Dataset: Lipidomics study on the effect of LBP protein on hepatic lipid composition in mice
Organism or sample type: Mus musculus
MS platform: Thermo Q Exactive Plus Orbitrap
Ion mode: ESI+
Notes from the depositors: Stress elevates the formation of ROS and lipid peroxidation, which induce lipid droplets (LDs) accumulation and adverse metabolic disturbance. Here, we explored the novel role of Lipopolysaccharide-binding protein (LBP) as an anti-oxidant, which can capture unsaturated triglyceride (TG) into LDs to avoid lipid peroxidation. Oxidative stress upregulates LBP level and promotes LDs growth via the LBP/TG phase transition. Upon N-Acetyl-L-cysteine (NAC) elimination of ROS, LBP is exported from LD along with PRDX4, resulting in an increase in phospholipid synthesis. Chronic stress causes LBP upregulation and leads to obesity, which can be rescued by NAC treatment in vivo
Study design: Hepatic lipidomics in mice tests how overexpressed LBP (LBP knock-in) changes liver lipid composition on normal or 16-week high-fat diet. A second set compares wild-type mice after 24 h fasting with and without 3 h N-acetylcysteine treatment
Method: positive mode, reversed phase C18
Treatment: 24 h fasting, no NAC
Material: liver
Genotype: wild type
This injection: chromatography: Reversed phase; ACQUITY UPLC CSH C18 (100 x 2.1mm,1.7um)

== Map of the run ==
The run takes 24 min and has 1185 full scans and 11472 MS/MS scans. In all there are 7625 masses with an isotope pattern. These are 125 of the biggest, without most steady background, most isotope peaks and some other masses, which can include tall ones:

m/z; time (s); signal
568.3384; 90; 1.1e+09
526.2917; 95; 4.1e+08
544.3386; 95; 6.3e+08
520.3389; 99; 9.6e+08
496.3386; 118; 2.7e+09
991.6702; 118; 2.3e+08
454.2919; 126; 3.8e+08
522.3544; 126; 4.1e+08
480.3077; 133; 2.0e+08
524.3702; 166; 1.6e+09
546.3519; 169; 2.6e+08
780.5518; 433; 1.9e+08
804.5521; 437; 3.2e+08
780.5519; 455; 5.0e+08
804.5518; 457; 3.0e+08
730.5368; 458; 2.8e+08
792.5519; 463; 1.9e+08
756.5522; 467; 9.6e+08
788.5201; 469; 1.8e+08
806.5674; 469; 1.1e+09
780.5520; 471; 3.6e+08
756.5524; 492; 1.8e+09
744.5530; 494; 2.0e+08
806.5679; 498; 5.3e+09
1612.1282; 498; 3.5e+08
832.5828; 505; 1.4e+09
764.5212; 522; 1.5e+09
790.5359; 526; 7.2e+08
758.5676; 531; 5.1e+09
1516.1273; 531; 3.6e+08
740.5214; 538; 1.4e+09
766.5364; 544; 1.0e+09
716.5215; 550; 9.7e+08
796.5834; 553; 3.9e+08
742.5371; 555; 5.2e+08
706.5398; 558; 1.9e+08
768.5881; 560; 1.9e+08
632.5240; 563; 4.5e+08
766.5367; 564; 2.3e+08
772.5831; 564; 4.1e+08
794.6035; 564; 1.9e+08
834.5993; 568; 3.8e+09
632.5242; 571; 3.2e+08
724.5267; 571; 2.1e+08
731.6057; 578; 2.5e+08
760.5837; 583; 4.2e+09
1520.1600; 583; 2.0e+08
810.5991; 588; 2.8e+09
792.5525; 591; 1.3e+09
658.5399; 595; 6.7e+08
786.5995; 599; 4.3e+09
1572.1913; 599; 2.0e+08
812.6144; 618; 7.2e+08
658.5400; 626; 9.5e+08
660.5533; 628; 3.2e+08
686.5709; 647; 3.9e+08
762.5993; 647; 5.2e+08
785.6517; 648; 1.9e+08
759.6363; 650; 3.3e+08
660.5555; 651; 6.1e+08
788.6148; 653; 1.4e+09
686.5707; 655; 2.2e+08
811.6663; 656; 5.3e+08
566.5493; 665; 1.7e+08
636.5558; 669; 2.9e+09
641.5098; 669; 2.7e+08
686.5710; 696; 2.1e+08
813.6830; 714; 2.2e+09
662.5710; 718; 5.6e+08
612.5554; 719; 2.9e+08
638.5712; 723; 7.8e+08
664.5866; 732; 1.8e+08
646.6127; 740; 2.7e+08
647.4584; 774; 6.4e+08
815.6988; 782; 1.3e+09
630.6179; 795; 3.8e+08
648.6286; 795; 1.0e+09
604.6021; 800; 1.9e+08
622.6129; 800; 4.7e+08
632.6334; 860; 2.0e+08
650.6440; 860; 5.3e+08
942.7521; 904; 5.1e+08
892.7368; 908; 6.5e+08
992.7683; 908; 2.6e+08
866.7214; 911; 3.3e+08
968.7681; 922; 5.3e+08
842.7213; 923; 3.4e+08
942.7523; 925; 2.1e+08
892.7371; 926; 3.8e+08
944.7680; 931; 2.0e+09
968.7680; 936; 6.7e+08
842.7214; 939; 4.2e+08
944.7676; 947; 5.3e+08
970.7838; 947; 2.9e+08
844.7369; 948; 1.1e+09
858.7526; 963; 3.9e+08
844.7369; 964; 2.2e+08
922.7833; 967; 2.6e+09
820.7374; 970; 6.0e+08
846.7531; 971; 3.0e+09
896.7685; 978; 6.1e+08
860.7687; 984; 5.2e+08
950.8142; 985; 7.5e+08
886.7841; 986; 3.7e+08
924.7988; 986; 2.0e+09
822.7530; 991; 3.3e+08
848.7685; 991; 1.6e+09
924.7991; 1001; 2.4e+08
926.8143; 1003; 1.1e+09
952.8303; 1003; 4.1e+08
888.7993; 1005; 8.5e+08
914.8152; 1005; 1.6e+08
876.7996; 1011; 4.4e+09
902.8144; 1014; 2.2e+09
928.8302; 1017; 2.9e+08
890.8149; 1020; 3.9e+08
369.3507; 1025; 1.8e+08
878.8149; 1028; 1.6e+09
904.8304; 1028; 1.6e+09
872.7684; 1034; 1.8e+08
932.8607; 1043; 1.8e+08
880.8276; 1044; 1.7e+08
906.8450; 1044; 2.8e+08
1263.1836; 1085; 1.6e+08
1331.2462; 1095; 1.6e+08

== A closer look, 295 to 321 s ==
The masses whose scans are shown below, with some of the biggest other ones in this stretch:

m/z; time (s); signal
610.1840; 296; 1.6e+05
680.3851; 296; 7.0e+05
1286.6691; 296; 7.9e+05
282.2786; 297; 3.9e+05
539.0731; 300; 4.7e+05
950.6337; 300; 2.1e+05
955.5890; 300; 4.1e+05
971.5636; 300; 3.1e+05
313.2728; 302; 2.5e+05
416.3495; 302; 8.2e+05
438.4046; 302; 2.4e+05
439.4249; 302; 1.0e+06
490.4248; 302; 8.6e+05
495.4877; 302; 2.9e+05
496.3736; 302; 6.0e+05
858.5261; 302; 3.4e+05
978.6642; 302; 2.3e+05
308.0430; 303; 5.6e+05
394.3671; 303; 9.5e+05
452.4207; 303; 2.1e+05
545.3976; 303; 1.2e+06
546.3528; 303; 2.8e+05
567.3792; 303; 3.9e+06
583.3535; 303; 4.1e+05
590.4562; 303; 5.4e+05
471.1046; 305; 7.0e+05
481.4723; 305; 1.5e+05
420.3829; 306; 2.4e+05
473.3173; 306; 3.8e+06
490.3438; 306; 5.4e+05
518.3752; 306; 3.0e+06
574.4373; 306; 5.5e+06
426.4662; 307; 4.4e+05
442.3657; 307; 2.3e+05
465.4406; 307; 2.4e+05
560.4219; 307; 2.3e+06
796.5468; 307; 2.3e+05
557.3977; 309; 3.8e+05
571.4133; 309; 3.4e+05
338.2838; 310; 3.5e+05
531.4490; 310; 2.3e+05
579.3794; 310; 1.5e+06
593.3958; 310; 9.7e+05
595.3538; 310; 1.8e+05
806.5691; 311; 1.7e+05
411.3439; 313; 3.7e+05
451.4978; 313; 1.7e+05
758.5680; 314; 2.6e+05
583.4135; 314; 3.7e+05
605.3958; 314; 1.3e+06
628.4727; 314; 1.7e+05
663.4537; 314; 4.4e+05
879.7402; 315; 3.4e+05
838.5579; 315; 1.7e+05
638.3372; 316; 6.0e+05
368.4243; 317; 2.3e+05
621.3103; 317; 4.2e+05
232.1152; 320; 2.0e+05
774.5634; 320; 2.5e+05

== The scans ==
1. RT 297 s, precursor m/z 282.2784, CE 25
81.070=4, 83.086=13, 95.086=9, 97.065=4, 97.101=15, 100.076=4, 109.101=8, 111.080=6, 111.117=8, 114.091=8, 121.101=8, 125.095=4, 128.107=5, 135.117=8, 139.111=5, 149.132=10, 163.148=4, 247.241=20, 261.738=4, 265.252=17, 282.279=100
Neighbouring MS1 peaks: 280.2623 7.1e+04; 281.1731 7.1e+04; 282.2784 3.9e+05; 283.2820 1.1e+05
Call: The ion is C18H36NO+.
Peaks: m/z 282.279 C18H36NO+ (precursor); m/z 265.252 C18H33O+ (loss of NH3); m/z 149.132 C11H17+; m/z 139.111 C9H15O+; m/z 135.117 C10H15+; m/z 128.107 C7H14NO+; m/z 121.101 C9H13+; m/z 114.091 C6H12NO+; m/z 111.117 C8H15+; m/z 111.080 C7H11O+; m/z 109.101 C8H13+; m/z 100.076 C5H10NO+; m/z 97.101 C7H13+; m/z 97.065 C6H9O+; m/z 95.086 C7H11+; m/z 83.086 C6H11+; m/z 81.070 C6H9+

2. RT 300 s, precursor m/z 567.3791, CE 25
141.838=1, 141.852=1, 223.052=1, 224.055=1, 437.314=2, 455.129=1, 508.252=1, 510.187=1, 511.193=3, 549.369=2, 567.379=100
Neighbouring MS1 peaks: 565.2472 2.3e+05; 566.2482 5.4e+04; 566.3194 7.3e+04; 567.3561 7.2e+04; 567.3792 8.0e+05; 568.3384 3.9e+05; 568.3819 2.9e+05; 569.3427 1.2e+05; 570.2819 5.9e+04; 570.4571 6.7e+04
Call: The ion is C29H56N2NaO5S+. This ion alone may not settle the call.

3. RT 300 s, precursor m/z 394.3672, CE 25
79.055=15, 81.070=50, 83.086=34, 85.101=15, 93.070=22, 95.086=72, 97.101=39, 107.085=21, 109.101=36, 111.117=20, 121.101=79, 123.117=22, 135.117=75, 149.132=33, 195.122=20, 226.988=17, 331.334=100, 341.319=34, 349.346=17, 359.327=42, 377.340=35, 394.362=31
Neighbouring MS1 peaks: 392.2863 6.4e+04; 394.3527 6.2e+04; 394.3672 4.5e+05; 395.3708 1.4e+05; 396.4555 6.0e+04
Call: Best ion formula, uncertain: C25H48NO2+.
Peaks: m/z 349.346 C24H45O+ (loss of CH3NO); m/z 149.132 C11H17+; m/z 135.117 C10H15+; m/z 123.117 C9H15+; m/z 121.101 C9H13+; m/z 111.117 C8H15+; m/z 109.101 C8H13+; m/z 107.085 C8H11+; m/z 97.101 C7H13+; m/z 95.086 C7H11+; m/z 93.070 C7H9+; m/z 85.101 C6H13+; m/z 83.086 C6H11+; m/z 81.070 C6H9+; m/z 79.055 C6H7+

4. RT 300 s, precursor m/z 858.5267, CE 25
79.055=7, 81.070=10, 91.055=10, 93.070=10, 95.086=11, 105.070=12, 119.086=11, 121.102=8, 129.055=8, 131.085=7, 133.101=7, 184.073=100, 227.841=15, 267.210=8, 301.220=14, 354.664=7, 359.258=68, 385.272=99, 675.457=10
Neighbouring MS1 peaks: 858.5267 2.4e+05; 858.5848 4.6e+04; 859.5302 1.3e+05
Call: Likely formula C48H76NO10P ([M+H]+, ion C48H77NO10P+). Class: Glycerophospholipids.
Peaks: m/z 385.272 C18H42O6P+; m/z 359.258 C23H35O3+; m/z 184.073 C5H15NO4P+; m/z 133.101 C10H13+; m/z 129.055 C6H9O3+; m/z 121.102 C9H13+; m/z 119.086 C9H11+; m/z 105.070 C8H9+; m/z 95.086 C7H11+; m/z 93.070 C7H9+; m/z 91.055 C7H7+; m/z 81.070 C6H9+; m/z 79.055 C6H7+

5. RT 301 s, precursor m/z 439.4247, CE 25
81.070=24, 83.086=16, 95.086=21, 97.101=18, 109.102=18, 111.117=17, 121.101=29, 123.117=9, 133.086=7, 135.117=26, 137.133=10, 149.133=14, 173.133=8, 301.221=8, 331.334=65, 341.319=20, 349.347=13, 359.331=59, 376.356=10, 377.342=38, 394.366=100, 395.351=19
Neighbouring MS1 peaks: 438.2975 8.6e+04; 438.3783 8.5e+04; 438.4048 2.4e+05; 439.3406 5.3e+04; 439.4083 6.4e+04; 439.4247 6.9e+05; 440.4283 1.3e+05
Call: Fragments with one fitting formula: 173.133 C13H17+, 149.133 C11H17+, 137.133 C10H17+, 135.117 C10H15+, 123.117 C9H15+, 121.101 C9H13+, 111.117 C8H15+, 109.102 C8H13+, 97.101 C7H13+, 95.086 C7H11+, 83.086 C6H11+, 81.070 C6H9+.

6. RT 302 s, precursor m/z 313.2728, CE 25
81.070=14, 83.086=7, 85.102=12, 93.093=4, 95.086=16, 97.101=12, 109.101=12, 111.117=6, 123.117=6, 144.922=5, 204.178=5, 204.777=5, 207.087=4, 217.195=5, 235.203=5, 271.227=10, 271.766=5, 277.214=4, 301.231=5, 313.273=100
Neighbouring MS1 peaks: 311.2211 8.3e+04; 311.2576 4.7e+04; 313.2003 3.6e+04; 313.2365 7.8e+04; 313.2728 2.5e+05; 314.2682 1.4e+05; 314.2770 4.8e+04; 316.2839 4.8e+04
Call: The ion is C19H37O3+. May be an in-source fragment.
Peaks: m/z 313.273 C19H37O3+ (precursor); m/z 271.227 C16H31O3+ (loss of C3H6); m/z 217.195 C16H25+; m/z 123.117 C9H15+; m/z 111.117 C8H15+; m/z 109.101 C8H13+; m/z 97.101 C7H13+; m/z 95.086 C7H11+; m/z 85.102 C6H13+; m/z 83.086 C6H11+; m/z 81.070 C6H9+

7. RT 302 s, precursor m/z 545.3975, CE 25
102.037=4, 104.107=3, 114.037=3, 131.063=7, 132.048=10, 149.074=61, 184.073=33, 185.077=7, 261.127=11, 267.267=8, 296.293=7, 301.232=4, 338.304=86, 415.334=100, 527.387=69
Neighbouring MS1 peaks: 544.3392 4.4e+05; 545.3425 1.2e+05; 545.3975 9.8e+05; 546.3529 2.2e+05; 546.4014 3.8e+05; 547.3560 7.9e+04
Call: Comes out with scan 2, and together they fit one molecule, C29H56N2O5S, as [M+Na]+ there and [M+H]+ here. Without that clue: Tentative formulas, best first: C29H57N2O5S+, score 0.66. If right, neutral C29H56N2O5S, [M+H]+. Under C29H57N2O5S+: assigned ions: 527.387 C29H55N2O4S+, 338.304 C21H40NO2+, 301.232 C16H33N2OS+, 261.127 C11H21N2O3S+, 149.074 C5H13N2OS+, 132.048 C5H10NOS+, 131.063 C5H11N2S+, 102.037 C4H8NS+.

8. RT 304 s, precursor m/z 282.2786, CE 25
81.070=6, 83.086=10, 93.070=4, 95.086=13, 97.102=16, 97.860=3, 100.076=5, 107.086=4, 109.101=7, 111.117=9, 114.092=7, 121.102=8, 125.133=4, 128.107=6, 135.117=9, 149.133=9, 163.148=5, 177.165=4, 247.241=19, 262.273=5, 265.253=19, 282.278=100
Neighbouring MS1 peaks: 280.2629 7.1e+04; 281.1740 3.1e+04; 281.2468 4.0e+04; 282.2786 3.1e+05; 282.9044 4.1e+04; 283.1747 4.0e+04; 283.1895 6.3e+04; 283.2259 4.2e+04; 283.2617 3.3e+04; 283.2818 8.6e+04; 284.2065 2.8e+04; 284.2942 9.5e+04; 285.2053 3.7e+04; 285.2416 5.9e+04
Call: Likely formula C18H35NO ([M+H]+, ion C18H36NO+).
Peaks: m/z 282.278 C18H36NO+ (precursor); m/z 265.253 C18H33O+ (loss of NH3); m/z 149.133 C11H17+; m/z 135.117 C10H15+; m/z 128.107 C7H14NO+; m/z 125.133 C9H17+; m/z 121.102 C9H13+; m/z 114.092 C6H12NO+; m/z 111.117 C8H15+; m/z 109.101 C8H13+; m/z 107.086 C8H11+; m/z 100.076 C5H10NO+; m/z 97.102 C7H13+; m/z 95.086 C7H11+; m/z 93.070 C7H9+; m/z 83.086 C6H11+; m/z 81.070 C6H9+

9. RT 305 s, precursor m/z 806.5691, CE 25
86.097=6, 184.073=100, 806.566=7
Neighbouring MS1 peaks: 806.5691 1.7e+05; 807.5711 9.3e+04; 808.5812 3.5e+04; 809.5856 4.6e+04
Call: Lipid: PC 38:6 (C46H80NO8P, [M+H]+).
Peaks: m/z 806.566 C46H81NO8P+ (precursor); m/z 184.073 C5H15NO4P+; m/z 86.097 C5H12N+

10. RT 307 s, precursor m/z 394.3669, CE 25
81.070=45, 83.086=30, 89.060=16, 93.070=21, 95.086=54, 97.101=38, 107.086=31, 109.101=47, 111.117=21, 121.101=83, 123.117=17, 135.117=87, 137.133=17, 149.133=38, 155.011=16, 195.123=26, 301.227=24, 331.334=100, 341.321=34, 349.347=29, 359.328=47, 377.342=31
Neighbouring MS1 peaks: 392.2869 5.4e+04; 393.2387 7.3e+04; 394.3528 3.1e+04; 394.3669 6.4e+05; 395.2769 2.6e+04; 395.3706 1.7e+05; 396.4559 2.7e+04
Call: Best ion formula, uncertain: C25H48NO2+.
Peaks: m/z 377.342 C25H45O2+ (loss of NH3); m/z 349.347 C24H45O+ (loss of CH3NO); m/z 341.321 C25H41+ (loss of 2 H2O + NH3); m/z 149.133 C11H17+; m/z 137.133 C10H17+; m/z 135.117 C10H15+; m/z 123.117 C9H15+; m/z 121.101 C9H13+; m/z 111.117 C8H15+; m/z 109.101 C8H13+; m/z 107.086 C8H11+; m/z 97.101 C7H13+; m/z 95.086 C7H11+; m/z 93.070 C7H9+; m/z 83.086 C6H11+; m/z 81.070 C6H9+

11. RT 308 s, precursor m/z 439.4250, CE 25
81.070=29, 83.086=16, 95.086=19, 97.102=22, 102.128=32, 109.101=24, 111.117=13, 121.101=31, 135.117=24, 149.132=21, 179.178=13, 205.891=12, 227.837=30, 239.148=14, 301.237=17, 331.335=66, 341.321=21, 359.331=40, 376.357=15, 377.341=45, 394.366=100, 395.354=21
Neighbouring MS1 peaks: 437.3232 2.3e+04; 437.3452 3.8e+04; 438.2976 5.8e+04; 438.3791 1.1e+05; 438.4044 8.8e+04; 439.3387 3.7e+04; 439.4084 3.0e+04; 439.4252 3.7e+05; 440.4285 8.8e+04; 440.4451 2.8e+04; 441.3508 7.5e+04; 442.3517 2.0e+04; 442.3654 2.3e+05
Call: Fragments with one fitting formula: 149.132 C11H17+, 135.117 C10H15+, 121.101 C9H13+, 111.117 C8H15+, 109.101 C8H13+, 102.128 C6H16N+, 97.102 C7H13+, 95.086 C7H11+, 83.086 C6H11+, 81.070 C6H9+.

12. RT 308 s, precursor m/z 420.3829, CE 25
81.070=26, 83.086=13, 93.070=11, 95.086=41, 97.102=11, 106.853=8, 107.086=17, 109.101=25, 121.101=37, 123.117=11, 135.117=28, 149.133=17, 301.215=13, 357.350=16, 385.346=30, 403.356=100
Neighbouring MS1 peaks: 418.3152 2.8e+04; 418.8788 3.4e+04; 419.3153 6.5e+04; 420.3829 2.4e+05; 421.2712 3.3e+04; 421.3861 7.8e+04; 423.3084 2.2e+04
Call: Best ion formula, uncertain: C27H50NO2+.
Peaks: m/z 385.346 C27H45O+ (loss of H2O + NH3); m/z 149.133 C11H17+; m/z 135.117 C10H15+; m/z 123.117 C9H15+; m/z 121.101 C9H13+; m/z 109.101 C8H13+; m/z 107.086 C8H11+; m/z 97.102 C7H13+; m/z 95.086 C7H11+; m/z 93.070 C7H9+; m/z 83.086 C6H11+; m/z 81.070 C6H9+
Structure candidates for C27H46O2 [M+NH4]+, most likely first: CC(C)CCCC(C)C1CCC2C3COC(=O)C4CCCCC4(C)C3CCC12C 0.07; none of these 0.93

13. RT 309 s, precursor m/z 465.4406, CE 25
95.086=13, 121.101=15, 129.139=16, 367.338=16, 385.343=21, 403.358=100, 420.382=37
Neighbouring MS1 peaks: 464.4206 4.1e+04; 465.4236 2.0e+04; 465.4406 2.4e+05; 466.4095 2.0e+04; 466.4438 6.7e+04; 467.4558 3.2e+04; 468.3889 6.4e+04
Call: Fragments with one fitting formula: 129.139 C7H17N2+, 121.101 C9H13+, 95.086 C7H11+.

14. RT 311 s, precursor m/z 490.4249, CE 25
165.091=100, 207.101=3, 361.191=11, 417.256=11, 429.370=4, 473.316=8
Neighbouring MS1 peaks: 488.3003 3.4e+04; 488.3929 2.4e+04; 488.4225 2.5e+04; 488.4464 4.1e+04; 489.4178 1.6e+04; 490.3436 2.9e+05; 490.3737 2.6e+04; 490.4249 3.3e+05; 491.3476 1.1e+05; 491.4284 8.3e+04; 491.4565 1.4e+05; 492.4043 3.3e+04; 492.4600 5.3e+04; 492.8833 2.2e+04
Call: Tentatively alpha-TOCHOPHERYL ACETATE, CC(=O)Oc1c(C)c(C)c2c(c1C)CCC(C)(CCCC(C)CCCC(C)CCCC(C)C)O2 or a related isomer (C31H52O3, [M+NH4]+). Class: Prenol lipids. This scan alone may not settle the call.
Peaks: m/z 165.091 C10H13O2+

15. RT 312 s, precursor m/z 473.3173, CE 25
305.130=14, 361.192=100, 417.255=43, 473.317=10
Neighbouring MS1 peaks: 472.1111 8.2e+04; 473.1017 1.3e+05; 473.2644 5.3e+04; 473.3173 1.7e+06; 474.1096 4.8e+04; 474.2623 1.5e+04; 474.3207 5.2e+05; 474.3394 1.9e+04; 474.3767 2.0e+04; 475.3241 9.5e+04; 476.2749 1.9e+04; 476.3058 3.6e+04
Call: Likely formula C29H45O3P ([M+H]+, ion C29H46O3P+).
Peaks: m/z 473.317 C29H46O3P+ (precursor); m/z 417.255 C25H38O3P+ (loss of C4H8); m/z 361.192 C21H30O3P+; m/z 305.130 C17H22O3P+

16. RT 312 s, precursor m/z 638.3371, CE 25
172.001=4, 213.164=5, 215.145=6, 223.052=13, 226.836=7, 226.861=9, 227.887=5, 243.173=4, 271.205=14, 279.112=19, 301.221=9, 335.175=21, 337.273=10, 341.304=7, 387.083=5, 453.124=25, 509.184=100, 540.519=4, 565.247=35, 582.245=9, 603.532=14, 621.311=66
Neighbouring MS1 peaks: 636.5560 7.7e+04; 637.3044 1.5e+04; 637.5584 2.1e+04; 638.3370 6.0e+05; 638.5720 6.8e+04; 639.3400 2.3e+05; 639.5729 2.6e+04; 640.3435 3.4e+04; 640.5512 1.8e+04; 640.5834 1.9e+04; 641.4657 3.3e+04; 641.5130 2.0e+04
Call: Best ion formula, uncertain: C33H54NO7P2+.
Peaks: m/z 621.311 C33H51O7P2+ (loss of NH3); m/z 565.247 C29H43O7P2+ (loss of C4H11N); m/z 509.184 C25H35O7P2+; m/z 453.124 C21H27O7P2+; m/z 341.304 C21H41O3+; m/z 337.273 C21H37O3+; m/z 335.175 C12H33O6P2+; m/z 279.112 C8H25O6P2+; m/z 271.205 C19H27O+; m/z 223.052 C11H12O3P+; m/z 213.164 C16H21+
Structure candidates for C33H50O7P2 [M+NH4]+, most likely first: CC(C)(C)c1ccc(OP2OCC3(CO2)COP(=O)(Oc2ccc(C(C)(C)C)cc2C(C)(C)C)OC3)c(C(C)(C)C)c1 0.39; none of these 0.61

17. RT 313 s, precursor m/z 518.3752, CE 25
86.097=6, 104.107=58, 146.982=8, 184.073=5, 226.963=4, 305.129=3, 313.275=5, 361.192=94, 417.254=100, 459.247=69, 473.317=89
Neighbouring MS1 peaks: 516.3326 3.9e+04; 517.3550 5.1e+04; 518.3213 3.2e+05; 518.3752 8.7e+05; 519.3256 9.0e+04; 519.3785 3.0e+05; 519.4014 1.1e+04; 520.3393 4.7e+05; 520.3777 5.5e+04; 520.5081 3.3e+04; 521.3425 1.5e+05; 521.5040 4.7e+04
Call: Fragments with one fitting formula: 104.107 C5H14NO+, 86.097 C5H12N+. Possible markers: 104.107 (choline).

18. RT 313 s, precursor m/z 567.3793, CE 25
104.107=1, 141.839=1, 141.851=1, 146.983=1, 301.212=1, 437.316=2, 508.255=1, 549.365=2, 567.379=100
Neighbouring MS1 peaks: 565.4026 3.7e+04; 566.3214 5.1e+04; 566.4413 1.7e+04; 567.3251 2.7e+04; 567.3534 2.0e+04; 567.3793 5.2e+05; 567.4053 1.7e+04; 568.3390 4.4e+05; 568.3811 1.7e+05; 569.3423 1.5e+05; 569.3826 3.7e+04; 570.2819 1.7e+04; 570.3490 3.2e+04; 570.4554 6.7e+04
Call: The ion is C29H56N2NaO5S+. This ion alone may not settle the call.

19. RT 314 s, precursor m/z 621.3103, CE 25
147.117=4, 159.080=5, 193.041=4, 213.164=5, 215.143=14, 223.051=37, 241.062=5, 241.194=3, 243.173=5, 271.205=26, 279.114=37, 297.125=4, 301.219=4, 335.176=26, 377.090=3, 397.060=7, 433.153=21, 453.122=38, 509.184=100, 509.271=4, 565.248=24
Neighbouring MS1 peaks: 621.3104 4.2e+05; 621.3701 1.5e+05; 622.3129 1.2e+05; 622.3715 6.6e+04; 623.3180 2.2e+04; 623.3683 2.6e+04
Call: Likely formula C33H50O7P2 ([M+H]+, ion C33H51O7P2+).
Peaks: m/z 565.248 C29H43O7P2+ (loss of C4H8); m/z 509.184 C25H35O7P2+; m/z 453.122 C21H27O7P2+; m/z 433.153 C19H31O7P2+; m/z 397.060 C17H19O7P2+; m/z 335.176 C12H33O6P2+; m/z 297.125 C15H22O4P+; m/z 279.114 C8H25O6P2+; m/z 215.143 C15H19O+; m/z 213.164 C16H21+; m/z 159.080 C11H11O+; m/z 147.117 C11H15+

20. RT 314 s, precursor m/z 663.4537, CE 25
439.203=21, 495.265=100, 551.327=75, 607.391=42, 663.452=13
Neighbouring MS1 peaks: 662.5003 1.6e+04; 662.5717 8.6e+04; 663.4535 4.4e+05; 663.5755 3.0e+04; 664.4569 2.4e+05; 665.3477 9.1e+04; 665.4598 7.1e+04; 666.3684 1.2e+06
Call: Putatively Tris(2,4-di-tert-butylphenyl)phosphate (C42H63O4P, [M+H]+): CC(C)(C)c1ccc(OP(=O)(Oc2ccc(C(C)(C)C)cc2C(C)(C)C)Oc2ccc(C(C)(C)C)cc2C(C)(C)C)c(C(C)(C)C)c1.
Peaks: m/z 663.452 C42H64O4P+ (precursor); m/z 607.391 C38H56O4P+ (loss of C4H8); m/z 551.327 C34H48O4P+; m/z 495.265 C30H40O4P+; m/z 439.203 C26H32O4P+

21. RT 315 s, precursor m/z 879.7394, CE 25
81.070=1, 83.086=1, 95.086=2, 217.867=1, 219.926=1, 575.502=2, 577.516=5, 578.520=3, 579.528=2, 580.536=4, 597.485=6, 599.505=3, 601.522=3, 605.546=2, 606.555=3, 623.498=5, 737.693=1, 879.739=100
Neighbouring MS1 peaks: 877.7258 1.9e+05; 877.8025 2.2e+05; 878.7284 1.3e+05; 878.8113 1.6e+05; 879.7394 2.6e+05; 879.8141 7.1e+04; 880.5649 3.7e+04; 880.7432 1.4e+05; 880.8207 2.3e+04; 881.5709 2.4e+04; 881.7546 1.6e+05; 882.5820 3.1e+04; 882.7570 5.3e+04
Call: Fragments with one fitting formula: 95.086 C7H11+, 83.086 C6H11+, 81.070 C6H9+.

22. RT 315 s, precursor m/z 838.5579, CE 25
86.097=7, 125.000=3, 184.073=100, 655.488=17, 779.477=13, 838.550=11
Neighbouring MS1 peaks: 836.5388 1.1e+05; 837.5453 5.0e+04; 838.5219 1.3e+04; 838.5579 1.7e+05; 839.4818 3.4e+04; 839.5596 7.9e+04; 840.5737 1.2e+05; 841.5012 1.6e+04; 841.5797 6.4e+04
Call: The ion is C46H81NO10P+.
Peaks: m/z 655.488 C41H68O4P+; m/z 184.073 C5H15NO4P+; m/z 86.097 C5H12N+

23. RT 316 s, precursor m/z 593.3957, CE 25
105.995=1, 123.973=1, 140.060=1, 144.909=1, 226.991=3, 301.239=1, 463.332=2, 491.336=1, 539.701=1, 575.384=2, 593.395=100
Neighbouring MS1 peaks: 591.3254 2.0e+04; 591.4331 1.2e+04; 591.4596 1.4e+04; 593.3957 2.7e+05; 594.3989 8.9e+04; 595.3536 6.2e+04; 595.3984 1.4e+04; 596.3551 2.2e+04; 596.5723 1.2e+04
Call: Likely formula C31H58N2O5S ([M+Na]+, ion C31H58N2NaO5S+). This ion alone may not settle the call.
Peaks: m/z 593.395 C31H58N2NaO5S+ (precursor); m/z 575.384 C31H56N2NaO4S+ (loss of H2O); m/z 301.239 C17H33O4+; m/z 123.973 C4N2OS+•; m/z 105.995 C2H4NO2S+

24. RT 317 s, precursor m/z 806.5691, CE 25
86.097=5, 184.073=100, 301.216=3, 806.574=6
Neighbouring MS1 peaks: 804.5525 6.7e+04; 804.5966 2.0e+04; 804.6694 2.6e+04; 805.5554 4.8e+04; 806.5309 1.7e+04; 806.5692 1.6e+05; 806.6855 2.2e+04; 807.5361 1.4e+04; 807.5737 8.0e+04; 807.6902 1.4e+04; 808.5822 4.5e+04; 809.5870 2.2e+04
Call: Lipid: PC 38:6 (C46H80NO8P, [M+H]+).
Peaks: m/z 806.574 C46H81NO8P+ (precursor); m/z 184.073 C5H15NO4P+; m/z 86.097 C5H12N+

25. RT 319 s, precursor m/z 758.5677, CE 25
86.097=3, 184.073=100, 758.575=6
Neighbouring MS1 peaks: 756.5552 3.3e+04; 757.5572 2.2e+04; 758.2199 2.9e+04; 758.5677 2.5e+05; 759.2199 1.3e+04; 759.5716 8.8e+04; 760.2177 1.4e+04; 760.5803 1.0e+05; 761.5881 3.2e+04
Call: Level 3: PC 34:2 | C42H80NO8P | [M+H]+. Only the total of carbons and double bonds is known.
Peaks: m/z 758.575 C42H81NO8P+ (precursor); m/z 184.073 C5H15NO4P+

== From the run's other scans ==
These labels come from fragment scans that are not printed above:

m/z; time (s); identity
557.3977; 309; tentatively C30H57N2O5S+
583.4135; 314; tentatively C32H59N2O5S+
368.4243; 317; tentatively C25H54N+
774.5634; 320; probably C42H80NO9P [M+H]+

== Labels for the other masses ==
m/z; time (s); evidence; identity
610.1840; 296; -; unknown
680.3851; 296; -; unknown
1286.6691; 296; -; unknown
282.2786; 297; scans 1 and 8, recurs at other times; probably C18H35NO [M+H]+ (perhaps background, or a peak's tail)
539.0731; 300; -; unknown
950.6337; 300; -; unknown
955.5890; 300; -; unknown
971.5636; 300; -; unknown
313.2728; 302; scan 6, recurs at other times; C19H37O3+ (perhaps background, or a peak's tail)
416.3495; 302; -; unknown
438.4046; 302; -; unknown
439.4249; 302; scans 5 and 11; unknown
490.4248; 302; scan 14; tentatively alpha-TOCHOPHERYL ACETATE or an isomer, C31H52O3 [M+NH4]+
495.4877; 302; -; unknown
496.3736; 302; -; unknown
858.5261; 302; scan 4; probably C48H76NO10P [M+H]+
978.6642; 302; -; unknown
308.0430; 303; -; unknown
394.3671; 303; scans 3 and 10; tentatively C25H48NO2+
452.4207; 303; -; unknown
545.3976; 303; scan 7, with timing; probably [M+H]+ of the molecule that gives 567.3792 (C29H56N2O5S)
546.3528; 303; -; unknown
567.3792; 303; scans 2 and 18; probably C29H56N2NaO5S+, which with 545.3976 and 583.3535 fits [M+Na]+ of C29H56N2O5S
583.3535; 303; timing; probably [M+K]+ of the molecule that gives 567.3792 (C29H56N2O5S)
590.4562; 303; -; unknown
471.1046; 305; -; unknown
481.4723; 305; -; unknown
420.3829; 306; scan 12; tentatively C27H50NO2+
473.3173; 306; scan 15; probably C29H45O3P [M+H]+
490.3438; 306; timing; probably [M+NH4]+ of the molecule that gives 473.3173 (C29H45O3P)
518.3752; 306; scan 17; unknown
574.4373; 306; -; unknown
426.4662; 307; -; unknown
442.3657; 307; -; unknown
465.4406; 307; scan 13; unknown
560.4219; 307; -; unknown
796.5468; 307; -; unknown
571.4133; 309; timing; probably [M+H]+ of the molecule that gives 593.3958 (C31H58N2O5S)
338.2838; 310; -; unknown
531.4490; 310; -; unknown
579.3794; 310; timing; probably [M+Na]+ of the molecule that gives 557.3977 (tentatively C30H56N2O5S)
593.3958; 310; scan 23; probably C31H58N2O5S [M+Na]+
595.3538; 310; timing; probably [M+K]+ of the molecule that gives 557.3977 (tentatively C30H56N2O5S)
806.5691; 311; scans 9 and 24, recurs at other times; PC 38:6, C46H80NO8P [M+H]+ (perhaps background, or a peak's tail)
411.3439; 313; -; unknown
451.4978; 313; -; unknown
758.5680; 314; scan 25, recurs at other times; PC 34:2, C42H80NO8P [M+H]+ (perhaps background, or a peak's tail)
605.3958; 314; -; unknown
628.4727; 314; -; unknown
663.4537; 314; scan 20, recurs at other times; putatively Tris(2,4-di-tert-butylphenyl)phosphate, C42H63O4P [M+H]+, usually a lab contaminant (perhaps background, or a peak's tail)
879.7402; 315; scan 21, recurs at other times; unknown (perhaps background, or a peak's tail)
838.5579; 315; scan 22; C46H81NO10P+
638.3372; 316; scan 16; tentatively C33H54NO7P2+
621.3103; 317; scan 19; probably C33H50O7P2 [M+H]+
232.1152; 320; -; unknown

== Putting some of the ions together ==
- At 303 s, 3 masses probably come from one molecule, C29H56N2O5S: 567.3792 [M+Na]+, 545.3976 [M+H]+ and 583.3535 [M+K]+.
- At 306 s, 2 masses probably come from one molecule, C29H45O3P: 473.3173 [M+H]+ and 490.3438 [M+NH4]+.
- At 309 s, 3 masses probably come from one molecule, C30H56N2O5S: 557.3977 [M+H]+, 579.3794 [M+Na]+ and 595.3538 [M+K]+.
- At 310 s, 2 masses probably come from one molecule, C31H58N2O5S: 593.3958 [M+Na]+ and 571.4133 [M+H]+.